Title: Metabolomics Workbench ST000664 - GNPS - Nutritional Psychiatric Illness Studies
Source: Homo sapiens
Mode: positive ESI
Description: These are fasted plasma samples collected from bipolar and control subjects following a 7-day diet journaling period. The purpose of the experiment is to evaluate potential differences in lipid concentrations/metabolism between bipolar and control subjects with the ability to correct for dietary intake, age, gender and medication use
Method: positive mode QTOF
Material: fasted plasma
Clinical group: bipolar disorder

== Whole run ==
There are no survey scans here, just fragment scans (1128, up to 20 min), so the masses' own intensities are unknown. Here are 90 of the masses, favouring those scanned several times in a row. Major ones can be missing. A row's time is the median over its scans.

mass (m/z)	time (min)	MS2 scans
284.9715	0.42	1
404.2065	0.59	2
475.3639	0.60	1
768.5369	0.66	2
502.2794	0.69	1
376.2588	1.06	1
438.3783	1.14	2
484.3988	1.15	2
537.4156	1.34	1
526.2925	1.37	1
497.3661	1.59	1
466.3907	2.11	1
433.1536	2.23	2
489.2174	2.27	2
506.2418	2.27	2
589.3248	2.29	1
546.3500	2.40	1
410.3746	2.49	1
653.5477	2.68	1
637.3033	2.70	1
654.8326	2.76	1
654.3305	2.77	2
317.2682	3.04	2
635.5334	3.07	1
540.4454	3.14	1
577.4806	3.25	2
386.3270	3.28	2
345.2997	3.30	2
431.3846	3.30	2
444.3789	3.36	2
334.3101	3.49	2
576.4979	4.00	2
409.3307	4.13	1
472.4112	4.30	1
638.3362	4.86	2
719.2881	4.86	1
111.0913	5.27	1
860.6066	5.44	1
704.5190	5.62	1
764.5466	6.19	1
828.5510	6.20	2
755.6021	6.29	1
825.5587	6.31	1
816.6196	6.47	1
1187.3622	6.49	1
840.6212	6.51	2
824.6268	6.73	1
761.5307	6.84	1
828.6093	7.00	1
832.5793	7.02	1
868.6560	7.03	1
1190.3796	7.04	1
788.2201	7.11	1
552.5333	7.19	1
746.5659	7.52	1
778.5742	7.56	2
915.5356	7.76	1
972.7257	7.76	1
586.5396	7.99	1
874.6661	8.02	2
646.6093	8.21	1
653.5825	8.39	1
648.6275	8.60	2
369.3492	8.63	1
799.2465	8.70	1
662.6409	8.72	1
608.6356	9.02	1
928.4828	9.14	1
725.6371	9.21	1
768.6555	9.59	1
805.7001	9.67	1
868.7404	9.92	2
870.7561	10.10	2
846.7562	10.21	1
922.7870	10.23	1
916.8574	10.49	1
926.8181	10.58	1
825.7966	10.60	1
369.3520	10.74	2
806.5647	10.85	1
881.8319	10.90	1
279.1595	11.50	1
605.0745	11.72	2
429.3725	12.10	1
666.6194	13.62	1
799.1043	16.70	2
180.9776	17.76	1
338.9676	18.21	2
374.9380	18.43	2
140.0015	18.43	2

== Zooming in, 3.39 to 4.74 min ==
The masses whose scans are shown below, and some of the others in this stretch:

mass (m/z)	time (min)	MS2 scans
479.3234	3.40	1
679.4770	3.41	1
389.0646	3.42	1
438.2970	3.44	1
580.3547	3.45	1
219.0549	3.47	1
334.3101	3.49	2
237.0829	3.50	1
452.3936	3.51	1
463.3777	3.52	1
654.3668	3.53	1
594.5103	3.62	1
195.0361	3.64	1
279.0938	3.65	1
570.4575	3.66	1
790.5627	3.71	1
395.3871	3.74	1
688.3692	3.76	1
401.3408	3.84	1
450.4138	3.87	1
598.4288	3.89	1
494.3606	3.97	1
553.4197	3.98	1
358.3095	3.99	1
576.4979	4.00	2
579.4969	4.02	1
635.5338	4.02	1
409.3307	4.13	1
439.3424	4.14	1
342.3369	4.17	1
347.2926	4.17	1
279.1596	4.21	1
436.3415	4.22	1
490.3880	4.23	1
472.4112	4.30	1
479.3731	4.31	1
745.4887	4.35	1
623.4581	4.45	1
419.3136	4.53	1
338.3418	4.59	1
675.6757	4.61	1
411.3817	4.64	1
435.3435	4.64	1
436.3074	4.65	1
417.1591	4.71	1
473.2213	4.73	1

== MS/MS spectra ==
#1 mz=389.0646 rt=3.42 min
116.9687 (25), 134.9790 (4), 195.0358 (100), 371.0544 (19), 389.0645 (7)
The ion at 195.0358 would be the monomer if this is a proton-bound dimer. Mass differences fit H2O to 371.0544.

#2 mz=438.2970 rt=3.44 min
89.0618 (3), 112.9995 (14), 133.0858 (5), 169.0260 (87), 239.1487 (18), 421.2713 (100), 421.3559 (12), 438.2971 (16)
Best ion formula, uncertain: C21H45NO6P+. The call may need more than this one scan.
Peaks:
- 112.9995 CH6O4P+
- 169.0260 C4H10O5P+
- 421.2713 C21H42O6P+ (NH3 lost)
- 438.2971 precursor

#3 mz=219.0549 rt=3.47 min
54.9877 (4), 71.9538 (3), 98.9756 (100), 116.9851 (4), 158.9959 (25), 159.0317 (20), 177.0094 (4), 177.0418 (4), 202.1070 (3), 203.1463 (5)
Likely metal adduct ion.

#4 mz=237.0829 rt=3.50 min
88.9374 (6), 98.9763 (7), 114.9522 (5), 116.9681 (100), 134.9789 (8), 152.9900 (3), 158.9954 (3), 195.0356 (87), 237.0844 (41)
Likely inorganic or metal-containing ion.

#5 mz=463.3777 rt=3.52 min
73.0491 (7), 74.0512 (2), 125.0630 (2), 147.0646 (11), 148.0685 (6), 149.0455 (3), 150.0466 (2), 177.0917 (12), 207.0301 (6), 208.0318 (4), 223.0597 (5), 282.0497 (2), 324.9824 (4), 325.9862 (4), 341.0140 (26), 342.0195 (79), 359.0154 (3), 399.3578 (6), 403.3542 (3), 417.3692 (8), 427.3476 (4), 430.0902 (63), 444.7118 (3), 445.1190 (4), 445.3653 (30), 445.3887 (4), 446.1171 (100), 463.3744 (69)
The ion is C29H51O4+. A better scan would help confirm this. Much of the strong signal is not assigned to this ion.

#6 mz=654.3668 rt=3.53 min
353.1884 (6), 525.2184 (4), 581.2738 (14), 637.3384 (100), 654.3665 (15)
Mass differences fit NH3 to 637.3384. Ranked ion formulas (unconfirmed): C28H57NNaO14+, score 0.17.

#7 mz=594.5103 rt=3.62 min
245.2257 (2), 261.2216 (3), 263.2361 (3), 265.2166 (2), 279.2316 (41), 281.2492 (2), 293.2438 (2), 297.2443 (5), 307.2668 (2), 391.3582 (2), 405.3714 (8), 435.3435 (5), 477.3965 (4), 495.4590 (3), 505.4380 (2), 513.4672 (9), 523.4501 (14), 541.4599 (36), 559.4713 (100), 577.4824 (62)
C36H68NO5+; most likely C36H64O5 as [M+NH4]+. No structure assigned.
Peaks:
- 279.2316 C18H31O2+
- 297.2443 C18H33O3+
- 405.3714 C27H49O2+ (C9H19NO3 lost)
- 477.3965 C30H53O4+ (C6H15NO lost)
- 513.4672 C35H61O2+
- 523.4501 C36H59O2+
- 541.4599 C36H61O3+ (2 H2O + NH3 lost)
- 559.4713 C36H63O4+ (H2O + NH3 lost)
- 577.4824 C36H65O5+ (NH3 lost)

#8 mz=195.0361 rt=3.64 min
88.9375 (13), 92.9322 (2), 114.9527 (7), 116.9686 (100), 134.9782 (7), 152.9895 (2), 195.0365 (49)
Likely inorganic or metal-containing ion.

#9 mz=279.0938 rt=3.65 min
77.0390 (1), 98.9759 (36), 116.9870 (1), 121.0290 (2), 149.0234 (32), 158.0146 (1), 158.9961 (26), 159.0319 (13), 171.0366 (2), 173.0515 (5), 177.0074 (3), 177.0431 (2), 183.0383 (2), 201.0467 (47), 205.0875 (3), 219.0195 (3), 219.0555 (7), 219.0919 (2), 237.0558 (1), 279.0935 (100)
Triphenylphosphine oxide, O=P(c1ccccc1)(c1ccccc1)c1ccccc1 or a close isomer (C18H15OP, [M+H]+).

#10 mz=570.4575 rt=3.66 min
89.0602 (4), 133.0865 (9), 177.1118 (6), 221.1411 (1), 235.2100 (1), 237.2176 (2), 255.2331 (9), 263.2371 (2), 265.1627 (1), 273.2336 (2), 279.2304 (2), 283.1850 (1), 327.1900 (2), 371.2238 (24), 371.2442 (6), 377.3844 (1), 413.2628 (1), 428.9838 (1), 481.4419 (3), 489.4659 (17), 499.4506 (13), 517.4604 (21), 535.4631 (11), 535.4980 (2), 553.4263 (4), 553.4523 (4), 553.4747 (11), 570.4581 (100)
Best ion formula, uncertain: C29H64NO9+. The call may need more than this one scan.

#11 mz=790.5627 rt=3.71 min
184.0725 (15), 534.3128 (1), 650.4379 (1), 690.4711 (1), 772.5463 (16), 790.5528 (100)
Best ion formula, uncertain: C42H81NO10P+. Class: Glycerophospholipids.
Peaks:
- 184.0725 C5H15NO4P+
- 650.4379 C33H65NO9P+ (C9H16O lost)
- 690.4711 C36H69NO9P+ (C6H12O lost)
- 772.5463 C42H79NO9P+ (H2O lost)
- 790.5528 precursor

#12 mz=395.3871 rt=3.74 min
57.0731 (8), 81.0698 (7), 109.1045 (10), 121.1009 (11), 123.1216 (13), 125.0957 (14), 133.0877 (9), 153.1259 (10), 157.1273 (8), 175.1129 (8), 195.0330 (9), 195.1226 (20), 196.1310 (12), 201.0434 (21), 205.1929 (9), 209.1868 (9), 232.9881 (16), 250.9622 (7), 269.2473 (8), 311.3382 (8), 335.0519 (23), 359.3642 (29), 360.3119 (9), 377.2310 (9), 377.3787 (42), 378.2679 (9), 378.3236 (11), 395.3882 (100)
Best ion formula, uncertain: C26H51O2+. A better scan would help confirm this.

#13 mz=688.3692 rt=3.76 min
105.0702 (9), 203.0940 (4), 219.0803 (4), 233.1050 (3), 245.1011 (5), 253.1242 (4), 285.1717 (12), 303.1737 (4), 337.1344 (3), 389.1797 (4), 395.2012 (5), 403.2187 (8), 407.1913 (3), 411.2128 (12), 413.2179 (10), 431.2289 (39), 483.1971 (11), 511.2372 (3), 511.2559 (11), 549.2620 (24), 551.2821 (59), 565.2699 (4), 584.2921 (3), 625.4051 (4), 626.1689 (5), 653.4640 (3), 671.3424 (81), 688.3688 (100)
Mass differences fit NH3 to 671.3424. By mass alone: 105.0702 C8H9+.

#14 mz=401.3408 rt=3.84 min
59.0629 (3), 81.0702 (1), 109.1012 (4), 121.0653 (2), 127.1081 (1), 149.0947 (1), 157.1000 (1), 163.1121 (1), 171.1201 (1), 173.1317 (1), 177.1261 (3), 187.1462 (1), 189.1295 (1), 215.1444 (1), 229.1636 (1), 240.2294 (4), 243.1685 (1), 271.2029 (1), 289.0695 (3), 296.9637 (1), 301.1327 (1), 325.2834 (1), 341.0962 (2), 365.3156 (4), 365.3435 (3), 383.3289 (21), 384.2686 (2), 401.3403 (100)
C27H45O2+; most likely C27H44O2 as [M+H]+. No structure assigned. Class: Steroids and steroid derivatives.
Ranked candidates for C27H44O2 [M+H]+:
- alfacalcidol, C=C1C(=CC=C2CCCC3(C)C2CCC3C(C)CCCC(C)C)CC(O)CC1O: 27%
- cholesta-5,7-dien-3beta,25-diol, CC(CCCC(C)(C)O)C1CCC2C3=CC=C4CC(O)CCC4(C)C3CCC21C: 5%
- 25-epoxycholesterol, CC(CCC1OC1(C)C)C1CCC2C3CC=C4CC(O)CCC4(C)C3CCC12C: 5%
- 7-Dehydrocholesterol 5,6-oxide, CC(C)CCCC(C)C1CCC2C3=CC4OC45CC(O)CCC5(C)C3CCC21C: 5%
- other: 58%
Peaks:
- 81.0702 C6H9+
- 109.1012 C8H13+
- 121.0653 C8H9O+
- 157.1000 C12H13+
- 163.1121 C11H15O+
- 173.1317 C13H17+
- 177.1261 C12H17O+
- 215.1444 C15H19O+ (C12H26O lost)
- 383.3289 C27H43O+ (H2O lost)
- 401.3403 precursor

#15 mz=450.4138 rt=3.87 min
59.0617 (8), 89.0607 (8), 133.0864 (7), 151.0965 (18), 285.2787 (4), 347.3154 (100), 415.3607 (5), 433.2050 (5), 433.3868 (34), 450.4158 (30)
Best ion formula, uncertain: C25H56NO5+.
Peaks:
- 151.0965 C6H15O4+
- 347.3154 C20H43O4+ (C5H13NO lost)
- 433.3868 C25H53O5+ (NH3 lost)
- 450.4158 precursor

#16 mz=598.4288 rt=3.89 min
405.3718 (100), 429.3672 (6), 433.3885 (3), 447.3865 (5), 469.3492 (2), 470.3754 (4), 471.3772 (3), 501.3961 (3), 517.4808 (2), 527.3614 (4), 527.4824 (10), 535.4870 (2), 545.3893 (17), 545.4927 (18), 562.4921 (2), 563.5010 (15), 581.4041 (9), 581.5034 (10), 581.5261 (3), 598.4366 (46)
C33H60NO8+; most likely C33H56O8 as [M+NH4]+. No structure assigned.
Ranked candidates for C33H56O8 [M+NH4]+:
- CCCCCCCCCCCCCCCCCCCCCc1cc(O)cc(OC2OC(C(=O)O)C(O)C(O)C2O)c1 (in silico): 21%
- other: 79%
Peaks:
- 405.3718 C27H49O2+ (C6H11NO6 lost)
- 581.4041 C33H57O8+ (NH3 lost)
- 598.4366 precursor

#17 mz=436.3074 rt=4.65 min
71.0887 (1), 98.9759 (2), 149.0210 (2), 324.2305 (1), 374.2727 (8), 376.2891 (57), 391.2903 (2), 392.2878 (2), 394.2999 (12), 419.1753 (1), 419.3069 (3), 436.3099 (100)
Mass differences fit C2H2O to 394.2999, C2H4O2 to 376.2891.

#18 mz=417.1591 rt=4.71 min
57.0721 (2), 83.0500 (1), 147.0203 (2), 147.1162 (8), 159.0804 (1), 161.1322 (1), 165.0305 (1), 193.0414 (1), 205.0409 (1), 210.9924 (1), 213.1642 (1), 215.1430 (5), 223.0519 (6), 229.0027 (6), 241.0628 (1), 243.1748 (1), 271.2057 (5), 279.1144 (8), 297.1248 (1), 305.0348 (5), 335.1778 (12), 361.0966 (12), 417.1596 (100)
[M+H]+ of C19H30O6P2, probably CC(C)(C)c1ccc(OP2OCC3(COP(O)OC3)CO2)c(C(C)(C)C)c1. Class: Benzene and substituted derivatives.
Ranked candidates for C19H30O6P2 [M+H]+:
- CC(C)(C)c1ccc(OP2OCC3(COP(O)OC3)CO2)c(C(C)(C)C)c1: 79%
- other: 21%
Peaks:
- 83.0500 C5H7O+
- 147.0203 C5H8O3P+
- 147.1162 C11H15+
- 159.0804 C11H11O+
- 161.1322 C12H17+
- 210.9924 C5H9O5P2+
- 213.1642 C16H21+
- 215.1430 C15H19O+
- 223.0519 C11H12O3P+ (C8H19O3P lost)
- 229.0027 C5H11O6P2+ (C14H20 lost)
- 243.1748 C17H23O+ (C2H8O5P2 lost)
- 305.0348 C11H15O6P2+ (C8H16 lost)
- 335.1778 C19H28O3P+ (H3O3P lost)
- 361.0966 C15H23O6P2+ (C4H8 lost)
- 417.1596 precursor

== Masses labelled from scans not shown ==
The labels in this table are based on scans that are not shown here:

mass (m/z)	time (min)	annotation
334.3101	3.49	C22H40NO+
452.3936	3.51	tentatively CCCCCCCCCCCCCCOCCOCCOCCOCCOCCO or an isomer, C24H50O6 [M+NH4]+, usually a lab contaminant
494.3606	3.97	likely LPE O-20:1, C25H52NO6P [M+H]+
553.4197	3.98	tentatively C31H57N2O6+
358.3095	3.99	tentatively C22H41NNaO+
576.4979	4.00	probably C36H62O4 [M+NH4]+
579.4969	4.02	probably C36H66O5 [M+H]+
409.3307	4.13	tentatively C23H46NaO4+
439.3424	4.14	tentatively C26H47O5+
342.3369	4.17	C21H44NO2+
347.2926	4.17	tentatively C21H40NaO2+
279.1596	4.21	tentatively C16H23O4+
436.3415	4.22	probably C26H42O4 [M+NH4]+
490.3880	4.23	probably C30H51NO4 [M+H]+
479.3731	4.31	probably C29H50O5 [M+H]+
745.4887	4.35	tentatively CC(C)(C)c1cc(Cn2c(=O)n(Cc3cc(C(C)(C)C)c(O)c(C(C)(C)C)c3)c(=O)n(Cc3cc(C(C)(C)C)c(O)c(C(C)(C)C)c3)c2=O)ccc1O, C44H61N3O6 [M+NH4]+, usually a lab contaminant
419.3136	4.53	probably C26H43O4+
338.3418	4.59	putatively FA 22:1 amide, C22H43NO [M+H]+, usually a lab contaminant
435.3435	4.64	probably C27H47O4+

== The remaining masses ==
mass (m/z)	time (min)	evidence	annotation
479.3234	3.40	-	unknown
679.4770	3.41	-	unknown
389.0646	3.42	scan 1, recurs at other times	unknown (perhaps background, or a peak's tail)
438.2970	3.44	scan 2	tentatively C21H45NO6P+
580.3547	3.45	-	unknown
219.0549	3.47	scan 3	probably a metal adduct ion
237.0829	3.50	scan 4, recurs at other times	probably an inorganic or metal-containing ion (perhaps background, or a peak's tail)
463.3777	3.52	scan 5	probably C29H51O4+ (the spectrum may be mixed)
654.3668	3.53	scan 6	unknown
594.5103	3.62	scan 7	probably C36H64O5 [M+NH4]+
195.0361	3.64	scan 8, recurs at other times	probably an inorganic or metal-containing ion (perhaps background, or a peak's tail)
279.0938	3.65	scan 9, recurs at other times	likely Triphenylphosphine oxide or an isomer, C18H15OP [M+H]+, usually a lab contaminant (perhaps background, or a peak's tail)
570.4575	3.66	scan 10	tentatively C29H64NO9+
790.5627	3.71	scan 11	tentatively C42H81NO10P+
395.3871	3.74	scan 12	tentatively C26H51O2+
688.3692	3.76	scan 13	unknown
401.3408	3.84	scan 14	probably C27H44O2 [M+H]+
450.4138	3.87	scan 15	tentatively C25H56NO5+
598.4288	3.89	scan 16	probably C33H56O8 [M+NH4]+
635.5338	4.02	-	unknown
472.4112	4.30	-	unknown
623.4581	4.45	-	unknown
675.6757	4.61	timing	probably [2M+H]+ of the molecule that gives 338.3418 (putatively FA 22:1 amide), usually a lab contaminant
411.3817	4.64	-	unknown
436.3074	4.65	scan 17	unknown
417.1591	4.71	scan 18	likely CC(C)(C)c1ccc(OP2OCC3(COP(O)OC3)CO2)c(C(C)(C)C)c1, C19H30O6P2 [M+H]+, usually a lab contaminant
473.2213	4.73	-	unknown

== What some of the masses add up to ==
- At 4.59 min, 2 masses probably come from one molecule, putatively FA 22:1 amide (C22H43NO), usually a lab contaminant: 338.3418 [M+H]+ and 675.6757 [2M+H]+.